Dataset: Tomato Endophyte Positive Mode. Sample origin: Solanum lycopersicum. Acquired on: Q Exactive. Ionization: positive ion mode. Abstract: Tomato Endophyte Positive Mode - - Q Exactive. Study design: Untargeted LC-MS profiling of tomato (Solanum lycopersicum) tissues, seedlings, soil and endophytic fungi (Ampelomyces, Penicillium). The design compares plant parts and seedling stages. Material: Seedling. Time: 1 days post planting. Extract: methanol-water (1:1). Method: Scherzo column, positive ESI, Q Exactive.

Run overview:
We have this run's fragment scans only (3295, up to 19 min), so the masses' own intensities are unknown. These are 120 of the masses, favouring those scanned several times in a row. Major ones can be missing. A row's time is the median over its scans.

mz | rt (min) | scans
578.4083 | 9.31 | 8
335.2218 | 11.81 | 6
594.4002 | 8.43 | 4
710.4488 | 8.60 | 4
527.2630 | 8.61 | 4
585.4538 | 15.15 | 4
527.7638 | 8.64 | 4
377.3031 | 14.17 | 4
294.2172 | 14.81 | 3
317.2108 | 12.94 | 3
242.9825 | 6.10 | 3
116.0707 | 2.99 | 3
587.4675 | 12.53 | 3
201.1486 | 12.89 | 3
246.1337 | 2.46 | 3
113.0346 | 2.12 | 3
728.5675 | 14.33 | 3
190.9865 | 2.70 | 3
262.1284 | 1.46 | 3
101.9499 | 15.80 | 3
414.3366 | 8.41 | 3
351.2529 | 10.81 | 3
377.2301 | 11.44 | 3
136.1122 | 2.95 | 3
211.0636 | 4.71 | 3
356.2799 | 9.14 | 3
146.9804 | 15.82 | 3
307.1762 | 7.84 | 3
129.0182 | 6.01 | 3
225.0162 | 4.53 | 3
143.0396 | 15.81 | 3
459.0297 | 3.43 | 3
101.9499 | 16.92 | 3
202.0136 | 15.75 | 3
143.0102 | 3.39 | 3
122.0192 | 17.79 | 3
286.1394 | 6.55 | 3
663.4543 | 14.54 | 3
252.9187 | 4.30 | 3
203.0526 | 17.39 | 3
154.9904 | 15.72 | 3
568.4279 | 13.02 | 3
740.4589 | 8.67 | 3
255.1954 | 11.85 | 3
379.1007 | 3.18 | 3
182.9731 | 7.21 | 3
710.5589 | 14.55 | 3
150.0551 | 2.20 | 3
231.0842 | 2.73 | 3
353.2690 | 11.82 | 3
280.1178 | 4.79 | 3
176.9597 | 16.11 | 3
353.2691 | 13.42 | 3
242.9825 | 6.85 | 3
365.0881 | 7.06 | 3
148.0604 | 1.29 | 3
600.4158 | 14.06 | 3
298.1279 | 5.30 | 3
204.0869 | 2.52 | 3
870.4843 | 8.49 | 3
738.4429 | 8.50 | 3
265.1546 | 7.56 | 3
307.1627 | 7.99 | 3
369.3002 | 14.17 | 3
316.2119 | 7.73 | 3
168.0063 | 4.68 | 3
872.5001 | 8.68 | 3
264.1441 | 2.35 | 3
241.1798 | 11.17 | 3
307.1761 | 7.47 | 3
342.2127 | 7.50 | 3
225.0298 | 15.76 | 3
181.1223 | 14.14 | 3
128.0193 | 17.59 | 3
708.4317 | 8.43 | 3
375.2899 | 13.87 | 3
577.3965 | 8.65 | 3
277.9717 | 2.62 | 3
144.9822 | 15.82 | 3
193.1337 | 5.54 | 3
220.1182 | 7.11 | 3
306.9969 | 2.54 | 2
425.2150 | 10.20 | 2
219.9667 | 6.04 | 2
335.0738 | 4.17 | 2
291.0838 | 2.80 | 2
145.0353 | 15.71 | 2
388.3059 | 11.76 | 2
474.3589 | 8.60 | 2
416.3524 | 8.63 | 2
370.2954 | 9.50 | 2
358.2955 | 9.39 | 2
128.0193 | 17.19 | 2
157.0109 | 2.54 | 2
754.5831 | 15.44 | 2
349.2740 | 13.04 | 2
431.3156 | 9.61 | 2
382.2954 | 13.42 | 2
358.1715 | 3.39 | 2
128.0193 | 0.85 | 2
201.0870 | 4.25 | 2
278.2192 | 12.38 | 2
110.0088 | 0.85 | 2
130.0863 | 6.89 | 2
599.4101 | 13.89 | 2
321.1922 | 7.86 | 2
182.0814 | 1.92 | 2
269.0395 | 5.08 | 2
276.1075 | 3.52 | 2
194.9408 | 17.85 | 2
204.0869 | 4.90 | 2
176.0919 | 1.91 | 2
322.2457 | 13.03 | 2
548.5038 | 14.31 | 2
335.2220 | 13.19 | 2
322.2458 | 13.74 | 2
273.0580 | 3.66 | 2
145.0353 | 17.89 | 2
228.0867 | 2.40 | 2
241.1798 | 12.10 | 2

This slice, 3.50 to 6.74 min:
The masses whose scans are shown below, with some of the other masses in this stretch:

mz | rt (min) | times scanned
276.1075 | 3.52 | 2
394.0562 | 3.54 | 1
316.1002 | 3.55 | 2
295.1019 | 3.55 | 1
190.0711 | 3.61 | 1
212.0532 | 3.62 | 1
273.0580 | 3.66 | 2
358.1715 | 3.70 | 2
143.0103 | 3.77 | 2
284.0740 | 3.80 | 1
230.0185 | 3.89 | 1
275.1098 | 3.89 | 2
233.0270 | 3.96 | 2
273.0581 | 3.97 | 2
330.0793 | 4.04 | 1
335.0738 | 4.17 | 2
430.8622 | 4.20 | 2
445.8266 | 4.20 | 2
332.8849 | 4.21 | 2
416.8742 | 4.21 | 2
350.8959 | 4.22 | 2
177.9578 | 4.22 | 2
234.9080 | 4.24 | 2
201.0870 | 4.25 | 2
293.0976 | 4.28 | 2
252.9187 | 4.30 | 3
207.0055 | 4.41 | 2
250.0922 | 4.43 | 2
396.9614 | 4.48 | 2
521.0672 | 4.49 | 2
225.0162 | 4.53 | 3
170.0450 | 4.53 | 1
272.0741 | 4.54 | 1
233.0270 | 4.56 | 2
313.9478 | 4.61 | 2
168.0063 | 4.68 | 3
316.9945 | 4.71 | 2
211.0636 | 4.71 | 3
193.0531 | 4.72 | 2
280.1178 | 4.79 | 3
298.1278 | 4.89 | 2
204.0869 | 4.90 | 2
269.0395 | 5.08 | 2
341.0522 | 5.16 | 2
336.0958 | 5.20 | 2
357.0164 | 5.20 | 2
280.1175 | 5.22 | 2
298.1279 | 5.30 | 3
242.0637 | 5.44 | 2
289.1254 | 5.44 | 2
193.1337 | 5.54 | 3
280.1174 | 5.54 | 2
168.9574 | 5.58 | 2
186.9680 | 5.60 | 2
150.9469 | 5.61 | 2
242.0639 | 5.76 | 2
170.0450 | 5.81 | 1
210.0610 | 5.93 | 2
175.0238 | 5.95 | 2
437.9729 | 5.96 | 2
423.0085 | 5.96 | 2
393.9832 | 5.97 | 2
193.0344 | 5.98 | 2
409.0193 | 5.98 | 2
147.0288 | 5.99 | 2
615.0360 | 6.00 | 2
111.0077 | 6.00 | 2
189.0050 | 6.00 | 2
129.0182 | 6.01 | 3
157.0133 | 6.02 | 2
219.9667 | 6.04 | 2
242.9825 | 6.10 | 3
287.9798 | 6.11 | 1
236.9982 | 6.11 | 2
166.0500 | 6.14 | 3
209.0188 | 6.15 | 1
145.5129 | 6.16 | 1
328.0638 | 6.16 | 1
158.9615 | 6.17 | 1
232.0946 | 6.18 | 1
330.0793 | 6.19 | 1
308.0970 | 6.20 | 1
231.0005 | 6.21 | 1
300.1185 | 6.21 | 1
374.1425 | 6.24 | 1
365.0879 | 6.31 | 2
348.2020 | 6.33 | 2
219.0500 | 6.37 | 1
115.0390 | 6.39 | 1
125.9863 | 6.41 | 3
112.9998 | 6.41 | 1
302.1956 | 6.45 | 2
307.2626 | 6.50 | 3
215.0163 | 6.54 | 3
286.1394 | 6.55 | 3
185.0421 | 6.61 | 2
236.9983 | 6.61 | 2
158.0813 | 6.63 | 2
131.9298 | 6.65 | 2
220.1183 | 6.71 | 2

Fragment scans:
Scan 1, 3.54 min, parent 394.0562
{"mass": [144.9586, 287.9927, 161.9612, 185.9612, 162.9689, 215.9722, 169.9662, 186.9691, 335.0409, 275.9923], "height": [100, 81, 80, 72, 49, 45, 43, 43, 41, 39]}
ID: Likely inorganic or metal-containing ion. (p = 0.80)

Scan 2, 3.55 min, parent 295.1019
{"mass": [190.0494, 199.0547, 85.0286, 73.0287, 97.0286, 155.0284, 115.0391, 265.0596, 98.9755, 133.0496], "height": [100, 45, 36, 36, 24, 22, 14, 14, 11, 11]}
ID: Losses from the precursor: C6H10O5 to 133.0496, C6H12O6 to 115.0391. Fragments with one fitting formula: 115.0391 C5H7O3+, 97.0286 C5H5O2+, 85.0286 C4H5O2+, 73.0287 C3H5O2+.

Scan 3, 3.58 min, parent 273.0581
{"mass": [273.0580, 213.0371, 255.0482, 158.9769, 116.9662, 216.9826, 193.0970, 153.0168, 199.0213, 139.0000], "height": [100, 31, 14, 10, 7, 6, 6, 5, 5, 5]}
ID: Likely formula C9H14O8 ([M+Na]+, ion C9H14NaO8+). (p = 0.94).
Peak assignments: 139.0000 C4H4NaO4+; 153.0168 C5H6NaO4+; 199.0213 C6H8NaO6+ loss of C3H6O2; 213.0371 C7H10NaO6+ loss of C2H4O2; 255.0482 C9H12NaO7+ loss of H2O; 273.0580 precursor

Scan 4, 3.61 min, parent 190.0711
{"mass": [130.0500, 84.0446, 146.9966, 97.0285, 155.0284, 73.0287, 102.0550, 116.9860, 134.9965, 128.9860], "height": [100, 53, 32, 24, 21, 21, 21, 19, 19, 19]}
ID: [M+H]+ of C7H11NO5; best candidate, uncertain: N-acetyl-dl-glutamic acid, CC(=O)NC(CCC(=O)O)C(=O)O. (p = 0.59).
Peak assignments: 73.0287 C3H5O2+; 84.0446 C4H6NO+; 97.0285 C5H5O2+ loss of C2H7NO3; 102.0550 C4H8NO2+ loss of C3H4O3; 130.0500 C5H8NO3+ loss of C2H4O2
Chance of each structure for C7H11NO5 [M+H]+: 0.59 N-acetyl-dl-glutamic acid, CC(=O)NC(CCC(=O)O)C(=O)O; 0.41 something else

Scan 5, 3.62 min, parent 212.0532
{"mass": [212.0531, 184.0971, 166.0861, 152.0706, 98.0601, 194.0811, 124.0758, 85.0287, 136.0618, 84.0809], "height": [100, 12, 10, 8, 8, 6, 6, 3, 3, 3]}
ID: Elutes with scan 4, and together they fit one molecule, C7H11NO5, as [M+H]+ there and [M+Na]+ here. So this ion is probably C7H11NNaO5+.

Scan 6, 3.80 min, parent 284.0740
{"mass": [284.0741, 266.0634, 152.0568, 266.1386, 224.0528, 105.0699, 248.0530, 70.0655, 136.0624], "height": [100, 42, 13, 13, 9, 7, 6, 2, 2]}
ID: Tentative composition C10H15NNaO7+. (p = 0.65).
Peak assignments: 70.0655 C4H8N+; 105.0699 C8H9+; 224.0528 C8H11NNaO5+ loss of C2H4O2; 266.0634 C10H13NNaO6+ loss of H2O; 284.0741 precursor

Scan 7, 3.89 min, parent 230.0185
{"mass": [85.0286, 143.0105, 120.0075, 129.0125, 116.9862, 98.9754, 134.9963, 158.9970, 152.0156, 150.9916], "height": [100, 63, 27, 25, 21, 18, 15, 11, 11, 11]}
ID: No confident match or formula.

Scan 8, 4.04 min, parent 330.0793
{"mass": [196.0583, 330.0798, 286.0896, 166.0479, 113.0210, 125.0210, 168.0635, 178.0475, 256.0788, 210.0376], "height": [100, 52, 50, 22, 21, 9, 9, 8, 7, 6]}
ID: Losses from the precursor: CO2 to 286.0896. Formula candidates: C11H17NNaO9+, score 0.50.

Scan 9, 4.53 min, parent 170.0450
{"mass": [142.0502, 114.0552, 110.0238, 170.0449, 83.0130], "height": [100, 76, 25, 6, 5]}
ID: The ion is C7H8NO4+. (p = 1.00).
Peak assignments: 83.0130 C4H3O2+ loss of C3H5NO2; 110.0238 C5H4NO2+ loss of C2H4O2; 114.0552 C5H8NO2+ loss of C2O2; 142.0502 C6H8NO3+ loss of CO; 170.0449 precursor
Chance of each structure: 0.22 Macpca, O=C(O)CC(=O)NC1(C(=O)O)CC1 as [M+H-H2O]+; 0.04 CC(O)C(NC(=O)CC(=O)O)C(=O)O as [M+H-2H2O]+ (in silico); 0.74 something else

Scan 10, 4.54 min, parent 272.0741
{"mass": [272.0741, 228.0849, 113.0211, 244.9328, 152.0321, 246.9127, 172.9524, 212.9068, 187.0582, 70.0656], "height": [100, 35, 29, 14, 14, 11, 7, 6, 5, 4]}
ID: Likely formula C9H15NO7 ([M+Na]+, ion C9H15NNaO7+). (p = 0.97).
Peak assignments: 70.0656 C4H8N+; 113.0211 C3H6NaO3+; 152.0321 C5H7NNaO3+; 187.0582 C6H12NaO5+ loss of C3H3NO2; 228.0849 C8H15NNaO5+ loss of CO2; 272.0741 precursor
Chance of each structure for C9H15NO7 [M+Na]+: 0.07 CC(N=CC1(O)OCC(O)C(O)C1O)C(=O)O; 0.04 CC(=NC1C(O)OC(CO)C(O)C1O)C(=O)O; 0.89 something else

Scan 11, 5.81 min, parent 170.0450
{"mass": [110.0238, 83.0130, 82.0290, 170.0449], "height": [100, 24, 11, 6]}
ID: The ion is C7H8NO4+. (p = 1.00).
Peak assignments: 82.0290 C4H4NO+ loss of C3H4O3; 83.0130 C4H3O2+ loss of C3H5NO2; 110.0238 C5H4NO2+ loss of C2H4O2; 170.0449 precursor

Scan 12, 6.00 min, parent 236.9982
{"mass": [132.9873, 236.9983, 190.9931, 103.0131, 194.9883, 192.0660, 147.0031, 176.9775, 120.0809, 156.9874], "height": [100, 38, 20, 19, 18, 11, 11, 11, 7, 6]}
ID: Losses from the precursor: C2H2O to 194.9883, CH2O2 to 190.9931, C2H4O2 to 176.9775. Formula candidates: C7H10O5PS+, score 0.13; C8H10ClO4S+, score 0.10.

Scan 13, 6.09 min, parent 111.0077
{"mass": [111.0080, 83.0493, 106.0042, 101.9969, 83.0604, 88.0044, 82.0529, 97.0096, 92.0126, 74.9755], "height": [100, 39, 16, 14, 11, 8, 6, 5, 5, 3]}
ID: The ion is C5H3O3+. May be an in-source fragment.

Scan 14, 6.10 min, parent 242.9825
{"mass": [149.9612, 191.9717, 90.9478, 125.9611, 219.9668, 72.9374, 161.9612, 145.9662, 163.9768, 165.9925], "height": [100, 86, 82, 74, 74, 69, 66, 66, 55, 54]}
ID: Likely inorganic or metal-containing ion. (p = 0.80)

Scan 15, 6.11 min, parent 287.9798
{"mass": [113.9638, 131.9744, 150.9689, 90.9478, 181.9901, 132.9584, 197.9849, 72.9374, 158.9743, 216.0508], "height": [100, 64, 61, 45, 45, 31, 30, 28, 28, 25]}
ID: Likely inorganic or metal-containing ion. (p = 0.80)

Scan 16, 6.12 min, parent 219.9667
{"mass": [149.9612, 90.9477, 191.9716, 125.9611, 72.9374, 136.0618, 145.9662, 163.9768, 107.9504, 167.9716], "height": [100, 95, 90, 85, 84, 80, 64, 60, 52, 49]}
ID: Likely inorganic or metal-containing ion. (p = 0.80)

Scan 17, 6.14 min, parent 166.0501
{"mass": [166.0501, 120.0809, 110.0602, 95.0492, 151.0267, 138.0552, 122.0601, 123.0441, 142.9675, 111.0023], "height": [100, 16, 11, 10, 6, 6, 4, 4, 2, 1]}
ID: Likely formula C8H7NO3 ([M+H]+, ion C8H8NO3+). (p = 0.87).
Peak assignments: 95.0492 C6H7O+ loss of C2HNO2; 110.0602 C6H8NO+ loss of C2O2; 122.0601 C7H8NO+ loss of CO2; 123.0441 C7H7O2+ loss of HNCO; 138.0552 C7H8NO2+ loss of CO; 151.0267 C7H5NO3+•; 166.0501 precursor
Chance of each structure for C8H7NO3 [M+H]+: 0.27 Coixol, COc1ccc2nc(O)oc2c1; 0.11 5-methoxy-3H-1,3-benzoxazol-2-one, COc1ccc2oc(=O)[nH]c2c1; 0.62 something else

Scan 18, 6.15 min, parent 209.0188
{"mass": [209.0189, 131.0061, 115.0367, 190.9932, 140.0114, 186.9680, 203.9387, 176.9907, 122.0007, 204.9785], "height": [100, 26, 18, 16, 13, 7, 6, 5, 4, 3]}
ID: Likely formula C4H11O6P ([M+Na]+, ion C4H11NaO6P+).

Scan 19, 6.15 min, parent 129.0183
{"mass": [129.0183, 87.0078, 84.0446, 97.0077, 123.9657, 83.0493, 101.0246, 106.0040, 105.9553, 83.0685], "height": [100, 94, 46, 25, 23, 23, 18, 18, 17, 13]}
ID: Losses from the precursor: CO to 101.0246, C2H2O to 87.0078. Fragments with one fitting formula: 87.0078 C3H3O3+.

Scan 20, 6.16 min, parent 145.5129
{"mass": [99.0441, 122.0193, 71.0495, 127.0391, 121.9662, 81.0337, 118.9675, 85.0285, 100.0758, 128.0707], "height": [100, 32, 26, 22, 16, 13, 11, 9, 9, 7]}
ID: Unknown.

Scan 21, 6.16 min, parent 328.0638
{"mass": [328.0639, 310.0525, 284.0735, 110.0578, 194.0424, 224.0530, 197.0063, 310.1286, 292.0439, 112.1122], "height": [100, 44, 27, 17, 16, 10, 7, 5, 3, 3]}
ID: Likely formula C11H15NO9 ([M+Na]+, ion C11H15NNaO9+). (p = 0.98).
Peak assignments: 110.0578 C4H9NNaO+; 112.1122 C7H14N+; 194.0424 C7H9NNaO4+; 197.0063 C6H6NaO6+; 224.0530 C8H11NNaO5+; 284.0735 C10H15NNaO7+ loss of CO2; 310.0525 C11H13NNaO8+ loss of H2O; 328.0639 precursor

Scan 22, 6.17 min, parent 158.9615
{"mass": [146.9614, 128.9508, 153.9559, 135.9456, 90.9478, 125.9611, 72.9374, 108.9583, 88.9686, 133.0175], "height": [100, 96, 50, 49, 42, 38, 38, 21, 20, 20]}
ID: Likely salt cluster ion. (p = 0.80)

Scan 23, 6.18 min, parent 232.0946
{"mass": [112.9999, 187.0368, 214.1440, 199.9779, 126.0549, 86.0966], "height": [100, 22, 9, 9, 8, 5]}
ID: Losses from the precursor: C2H7N to 187.0368. Formula candidates: C6H19NO6P+, score 0.11.

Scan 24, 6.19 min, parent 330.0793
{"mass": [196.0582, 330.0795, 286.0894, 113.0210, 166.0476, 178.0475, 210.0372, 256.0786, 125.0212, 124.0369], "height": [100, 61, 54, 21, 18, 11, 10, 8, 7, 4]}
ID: Likely formula C11H17NO9 ([M+Na]+, ion C11H17NNaO9+). Another ion of the same compound would help confirm this. (p = 0.70).
Peak assignments: 113.0210 C3H6NaO3+; 124.0369 C4H7NNaO2+; 125.0212 C4H6NaO3+; 166.0476 C6H9NNaO3+; 178.0475 C7H9NNaO3+; 196.0582 C7H11NNaO4+; 210.0372 C7H9NNaO5+; 256.0786 C9H15NNaO6+ loss of C2H2O3; 286.0894 C10H17NNaO7+ loss of CO2; 330.0795 precursor

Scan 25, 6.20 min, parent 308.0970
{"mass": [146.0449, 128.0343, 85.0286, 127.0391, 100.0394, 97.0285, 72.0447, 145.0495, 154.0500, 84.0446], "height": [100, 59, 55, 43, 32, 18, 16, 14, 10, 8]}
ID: Appears at about the same time as scan 24, and the two masses fit one molecule, C11H17NO9, as [M+Na]+ there and [M+H]+ here. The ion is then C11H18NO9+.
Peak assignments: 72.0447 C3H6NO+; 84.0446 C4H6NO+; 85.0286 C4H5O2+; 97.0285 C5H5O2+; 100.0394 C4H6NO2+; 127.0391 C6H7O3+; 128.0343 C5H6NO3+; 145.0495 C6H9O4+; 146.0449 C5H8NO4+; 154.0500 C7H8NO3+

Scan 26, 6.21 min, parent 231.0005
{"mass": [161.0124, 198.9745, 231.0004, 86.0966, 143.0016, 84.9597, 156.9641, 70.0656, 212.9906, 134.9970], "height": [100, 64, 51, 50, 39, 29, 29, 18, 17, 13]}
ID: Appears at about the same time as scan 18, and the two masses fit one molecule, C4H11O6P, as [M+Na]+ there and [M+2Na-H]+ here. Going by this scan only: Likely metal adduct ion. (p = 0.55)

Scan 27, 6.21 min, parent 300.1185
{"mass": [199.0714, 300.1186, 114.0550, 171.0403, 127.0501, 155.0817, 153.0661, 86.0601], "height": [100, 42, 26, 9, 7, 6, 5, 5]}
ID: Likely formula C12H17N3O6 ([M+H]+, ion C12H18N3O6+). (p = 0.89). Class: Carboxylic acids and derivatives.
Peak assignments: 86.0601 C4H8NO+; 114.0550 C5H8NO2+; 127.0501 C5H7N2O2+; 153.0661 C7H9N2O2+; 155.0817 C7H11N2O2+; 171.0403 C6H7N2O4+; 199.0714 C8H11N2O4+; 300.1186 precursor

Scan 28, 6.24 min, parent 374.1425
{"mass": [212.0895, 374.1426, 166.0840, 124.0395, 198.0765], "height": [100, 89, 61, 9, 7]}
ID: Tentative composition C14H25NNaO9+. A better scan would help confirm this. (p = 0.70).
Peak assignments: 124.0395 C6H6NO2+; 166.0840 C7H13NNaO2+; 198.0765 C9H12NO4+; 212.0895 C8H15NNaO4+; 374.1426 precursor

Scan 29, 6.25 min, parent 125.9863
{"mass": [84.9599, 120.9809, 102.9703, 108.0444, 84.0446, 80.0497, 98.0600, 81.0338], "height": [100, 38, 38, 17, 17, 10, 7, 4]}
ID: Reads as calcium adduct ion (CaC3H4NO2+). (p = 0.65)

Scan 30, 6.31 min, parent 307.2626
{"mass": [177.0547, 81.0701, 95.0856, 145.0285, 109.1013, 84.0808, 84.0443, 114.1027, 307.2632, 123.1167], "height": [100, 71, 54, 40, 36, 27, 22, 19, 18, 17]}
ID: Fragments with one fitting formula: 123.1167 C9H15+, 114.1027 C5H12N3+, 109.1013 C8H13+, 95.0856 C7H11+, 84.0808 C5H10N+, 84.0443 C4H6NO+, 81.0701 C6H9+. Commonly read as 84.0808 (lysine or pipecolate immonium), 84.0443 (glutamate or glutamine fragment), though other structures fit.

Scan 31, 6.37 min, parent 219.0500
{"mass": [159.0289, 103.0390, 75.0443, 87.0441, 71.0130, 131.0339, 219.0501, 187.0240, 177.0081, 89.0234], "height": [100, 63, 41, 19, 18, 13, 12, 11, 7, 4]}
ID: Likely formula C8H10O7 ([M+H]+, ion C8H11O7+). (p = 0.76).
Peak assignments: 71.0130 C3H3O2+; 75.0443 C3H7O2+; 87.0441 C4H7O2+; 89.0234 C3H5O3+; 103.0390 C4H7O3+; 131.0339 C5H7O4+ loss of C3H4O3; 159.0289 C6H7O5+ loss of C2H4O2; 187.0240 C7H7O6+ loss of CH4O; 219.0501 precursor

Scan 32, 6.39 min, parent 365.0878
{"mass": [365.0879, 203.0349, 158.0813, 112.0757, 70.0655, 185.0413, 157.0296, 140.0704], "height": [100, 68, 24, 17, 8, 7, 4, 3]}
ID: Losses from the precursor: C6H10O5 to 203.0349. Fragments with one fitting formula: 158.0813 C7H12NO3+, 70.0655 C4H8N+.

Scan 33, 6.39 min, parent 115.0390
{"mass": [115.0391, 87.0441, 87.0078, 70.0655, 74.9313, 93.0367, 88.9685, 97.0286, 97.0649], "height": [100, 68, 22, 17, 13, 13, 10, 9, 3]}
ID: Losses from the precursor: H2O to 97.0286, CO to 87.0441, C2H4 to 87.0078. Fragments with one fitting formula: 97.0286 C5H5O2+, 87.0441 C4H7O2+, 87.0078 C3H3O3+.

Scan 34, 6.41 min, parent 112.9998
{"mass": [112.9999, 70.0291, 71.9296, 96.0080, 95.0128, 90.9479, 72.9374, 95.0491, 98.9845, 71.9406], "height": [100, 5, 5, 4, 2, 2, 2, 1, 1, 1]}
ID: Tentative composition CH6O4P+.

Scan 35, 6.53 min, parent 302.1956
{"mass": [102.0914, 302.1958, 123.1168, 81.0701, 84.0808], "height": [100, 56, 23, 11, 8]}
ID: [M+H]+ of C15H27NO5; best candidate, uncertain: CC1(C)CC(OC(=O)CCC(=O)O)CC(C)(C)N1CCO. (p = 0.65).
Peak assignments: 81.0701 C6H9+; 84.0808 C5H10N+; 102.0914 C5H12NO+; 123.1168 C9H15+; 302.1958 precursor
Chance of each structure for C15H27NO5 [M+H]+: 0.65 CC1(C)CC(OC(=O)CCC(=O)O)CC(C)(C)N1CCO; 0.05 CC1(C)CC(O)CC(C)(C)N1CCOC(=O)CCC(=O)O; 0.04 CCON1C(C)(C)CC(OC(=O)CCC(=O)O)CC1(C)C; 0.03 CC(O)N1C(C)(C)CC(OC(=O)CCC(=O)O)CC1(C)C; 0.23 something else

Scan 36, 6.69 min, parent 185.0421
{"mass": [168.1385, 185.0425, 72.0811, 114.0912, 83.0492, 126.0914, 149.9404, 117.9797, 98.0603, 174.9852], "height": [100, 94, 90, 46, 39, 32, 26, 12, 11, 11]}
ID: Fragments with one fitting formula: 83.0492 C5H7O+.

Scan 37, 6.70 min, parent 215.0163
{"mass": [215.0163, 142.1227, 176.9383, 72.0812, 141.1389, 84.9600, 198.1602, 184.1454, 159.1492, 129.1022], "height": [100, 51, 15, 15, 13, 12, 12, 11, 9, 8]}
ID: Likely inorganic or metal-containing ion. A better scan would help confirm this. (p = 0.78)

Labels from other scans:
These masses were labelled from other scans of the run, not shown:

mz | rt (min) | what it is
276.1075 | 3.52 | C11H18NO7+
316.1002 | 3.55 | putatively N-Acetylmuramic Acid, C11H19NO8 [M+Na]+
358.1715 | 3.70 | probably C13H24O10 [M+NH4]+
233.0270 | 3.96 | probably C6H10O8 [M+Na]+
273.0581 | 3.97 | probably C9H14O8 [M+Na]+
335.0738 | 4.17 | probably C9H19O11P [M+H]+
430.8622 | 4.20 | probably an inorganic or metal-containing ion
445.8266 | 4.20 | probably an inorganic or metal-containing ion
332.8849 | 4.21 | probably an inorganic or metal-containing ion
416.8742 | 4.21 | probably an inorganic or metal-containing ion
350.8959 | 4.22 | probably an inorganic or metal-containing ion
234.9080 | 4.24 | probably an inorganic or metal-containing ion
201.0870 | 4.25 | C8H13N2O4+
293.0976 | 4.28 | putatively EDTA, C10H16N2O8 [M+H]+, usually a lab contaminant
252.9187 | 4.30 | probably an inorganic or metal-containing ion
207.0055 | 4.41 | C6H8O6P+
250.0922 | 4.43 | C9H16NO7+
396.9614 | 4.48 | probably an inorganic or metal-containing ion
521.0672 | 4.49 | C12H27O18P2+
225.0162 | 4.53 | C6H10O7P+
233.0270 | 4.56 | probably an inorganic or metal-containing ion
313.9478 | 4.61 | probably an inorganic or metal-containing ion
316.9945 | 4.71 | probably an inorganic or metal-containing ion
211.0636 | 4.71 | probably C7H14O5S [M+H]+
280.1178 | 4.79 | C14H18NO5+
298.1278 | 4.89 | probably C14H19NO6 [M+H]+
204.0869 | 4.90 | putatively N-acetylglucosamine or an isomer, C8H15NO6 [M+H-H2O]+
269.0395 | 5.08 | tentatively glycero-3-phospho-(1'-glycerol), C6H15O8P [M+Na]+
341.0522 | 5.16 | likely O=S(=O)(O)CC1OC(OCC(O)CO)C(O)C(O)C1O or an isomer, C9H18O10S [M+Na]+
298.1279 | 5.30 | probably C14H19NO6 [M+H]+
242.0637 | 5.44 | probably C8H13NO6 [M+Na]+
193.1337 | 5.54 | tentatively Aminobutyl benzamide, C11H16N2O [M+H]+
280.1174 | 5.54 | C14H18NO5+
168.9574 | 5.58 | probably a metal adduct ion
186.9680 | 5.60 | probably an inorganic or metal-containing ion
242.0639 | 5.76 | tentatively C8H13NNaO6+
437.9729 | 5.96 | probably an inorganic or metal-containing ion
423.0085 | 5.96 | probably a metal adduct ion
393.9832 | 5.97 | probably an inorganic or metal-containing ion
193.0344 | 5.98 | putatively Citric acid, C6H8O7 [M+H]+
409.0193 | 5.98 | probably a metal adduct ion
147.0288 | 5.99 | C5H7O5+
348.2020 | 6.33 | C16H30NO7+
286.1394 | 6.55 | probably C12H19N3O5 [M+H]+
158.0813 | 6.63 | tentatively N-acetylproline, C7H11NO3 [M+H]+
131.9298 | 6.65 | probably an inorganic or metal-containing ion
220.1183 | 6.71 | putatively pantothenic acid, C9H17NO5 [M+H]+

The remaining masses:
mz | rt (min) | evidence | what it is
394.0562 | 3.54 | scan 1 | probably an inorganic or metal-containing ion
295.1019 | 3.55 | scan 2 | unknown
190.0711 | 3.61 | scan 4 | tentatively N-acetyl-dl-glutamic acid, C7H11NO5 [M+H]+
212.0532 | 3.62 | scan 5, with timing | probably [M+Na]+ of the molecule that gives 190.0711 (tentatively N-acetyl-dl-glutamic acid)
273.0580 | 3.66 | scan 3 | probably C9H14O8 [M+Na]+
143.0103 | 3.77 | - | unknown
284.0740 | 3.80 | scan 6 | tentatively C10H15NNaO7+
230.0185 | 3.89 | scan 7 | unknown
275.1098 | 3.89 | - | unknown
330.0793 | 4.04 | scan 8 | unknown
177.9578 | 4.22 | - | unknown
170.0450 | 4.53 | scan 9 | C7H8NO4+
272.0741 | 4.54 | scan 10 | probably C9H15NO7 [M+Na]+
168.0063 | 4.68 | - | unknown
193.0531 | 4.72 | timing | probably [M+H-H2O]+ of the molecule that gives 211.0636 (C7H14O5S)
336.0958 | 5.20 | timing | probably [M+NH4]+ of the molecule that gives 341.0522 (likely O=S(=O)(O)CC1OC(OCC(O)CO)C(O)C(O)C1O or an isomer)
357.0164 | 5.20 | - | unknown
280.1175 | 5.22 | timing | probably [M+H-H2O]+ of the molecule that gives 298.1279 (C14H19NO6)
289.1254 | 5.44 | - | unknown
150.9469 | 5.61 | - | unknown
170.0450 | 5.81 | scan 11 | C7H8NO4+
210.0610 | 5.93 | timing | probably [M+NH4]+ of the molecule that gives 193.0344 (putatively Citric acid)
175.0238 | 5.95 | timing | probably [M+H-H2O]+ of the molecule that gives 193.0344 (putatively Citric acid)
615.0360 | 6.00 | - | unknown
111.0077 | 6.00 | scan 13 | probably C5H3O3+
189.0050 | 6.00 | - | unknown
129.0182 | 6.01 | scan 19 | unknown
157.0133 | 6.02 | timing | probably [M+H-2H2O]+ of the molecule that gives 193.0344 (putatively Citric acid)
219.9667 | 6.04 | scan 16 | probably an inorganic or metal-containing ion
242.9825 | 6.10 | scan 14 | probably an inorganic or metal-containing ion
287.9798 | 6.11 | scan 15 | probably an inorganic or metal-containing ion
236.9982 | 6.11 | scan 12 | unknown
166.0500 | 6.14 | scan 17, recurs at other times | probably C8H7NO3 [M+H]+ (perhaps background, or a peak's tail)
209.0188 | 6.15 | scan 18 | probably C4H11O6P [M+Na]+
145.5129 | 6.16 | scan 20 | unknown
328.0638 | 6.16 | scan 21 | probably C11H15NO9 [M+Na]+
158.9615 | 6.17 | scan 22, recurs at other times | probably a salt cluster ion (perhaps background, or a peak's tail)
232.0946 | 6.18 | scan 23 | unknown
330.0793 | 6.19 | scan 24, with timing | probably [M+Na]+ of the molecule that gives 308.0970 (C11H17NO9)
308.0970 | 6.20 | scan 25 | probably C11H17NO9 [M+H]+
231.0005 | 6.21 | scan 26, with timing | probably [M+2Na-H]+ of the molecule that gives 209.0188 (C4H11O6P)
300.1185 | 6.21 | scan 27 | probably C12H17N3O6 [M+H]+
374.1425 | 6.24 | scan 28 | tentatively C14H25NNaO9+
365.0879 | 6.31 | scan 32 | unknown
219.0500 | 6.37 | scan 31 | probably C8H10O7 [M+H]+
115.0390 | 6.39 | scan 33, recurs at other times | unknown (perhaps background, or a peak's tail)
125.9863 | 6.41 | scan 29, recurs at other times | probably a calcium adduct ion (perhaps background, or a peak's tail)
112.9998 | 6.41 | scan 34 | tentatively CH6O4P+
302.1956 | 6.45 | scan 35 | tentatively CC1(C)CC(OC(=O)CCC(=O)O)CC(C)(C)N1CCO, C15H27NO5 [M+H]+, usually a lab contaminant
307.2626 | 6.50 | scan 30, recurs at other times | unknown (perhaps background, or a peak's tail)
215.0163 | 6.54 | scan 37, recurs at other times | probably an inorganic or metal-containing ion (perhaps background, or a peak's tail)
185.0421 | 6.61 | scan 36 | unknown
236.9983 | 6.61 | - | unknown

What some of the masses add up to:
- At 3.61 min, 2 masses probably come from one molecule, tentatively N-acetyl-dl-glutamic acid (C7H11NO5): 190.0711 [M+H]+ and 212.0532 [M+Na]+.
- At 4.71 min, 2 masses probably come from one molecule, C7H14O5S: 211.0636 [M+H]+ and 193.0531 [M+H-H2O]+.
- At 5.16 min, 2 masses probably come from one molecule, likely O=S(=O)(O)CC1OC(OCC(O)CO)C(O)C(O)C1O or an isomer (C9H18O10S): 341.0522 [M+Na]+ and 336.0958 [M+NH4]+.
- At 5.30 min, 2 masses probably come from one molecule, C14H19NO6: 298.1279 [M+H]+ and 280.1175 [M+H-H2O]+.
- At 5.98 min, 4 masses probably come from one molecule, putatively Citric acid (C6H8O7): 193.0344 [M+H]+, 210.0610 [M+NH4]+, 175.0238 [M+H-H2O]+ and 157.0133 [M+H-2H2O]+.
- At 6.15 min, 2 masses probably come from one molecule, C4H11O6P: 209.0188 [M+Na]+ and 231.0005 [M+2Na-H]+.
- At 6.20 min, 2 masses probably come from one molecule, C11H17NO9: 308.0970 [M+H]+ and 330.0793 [M+Na]+.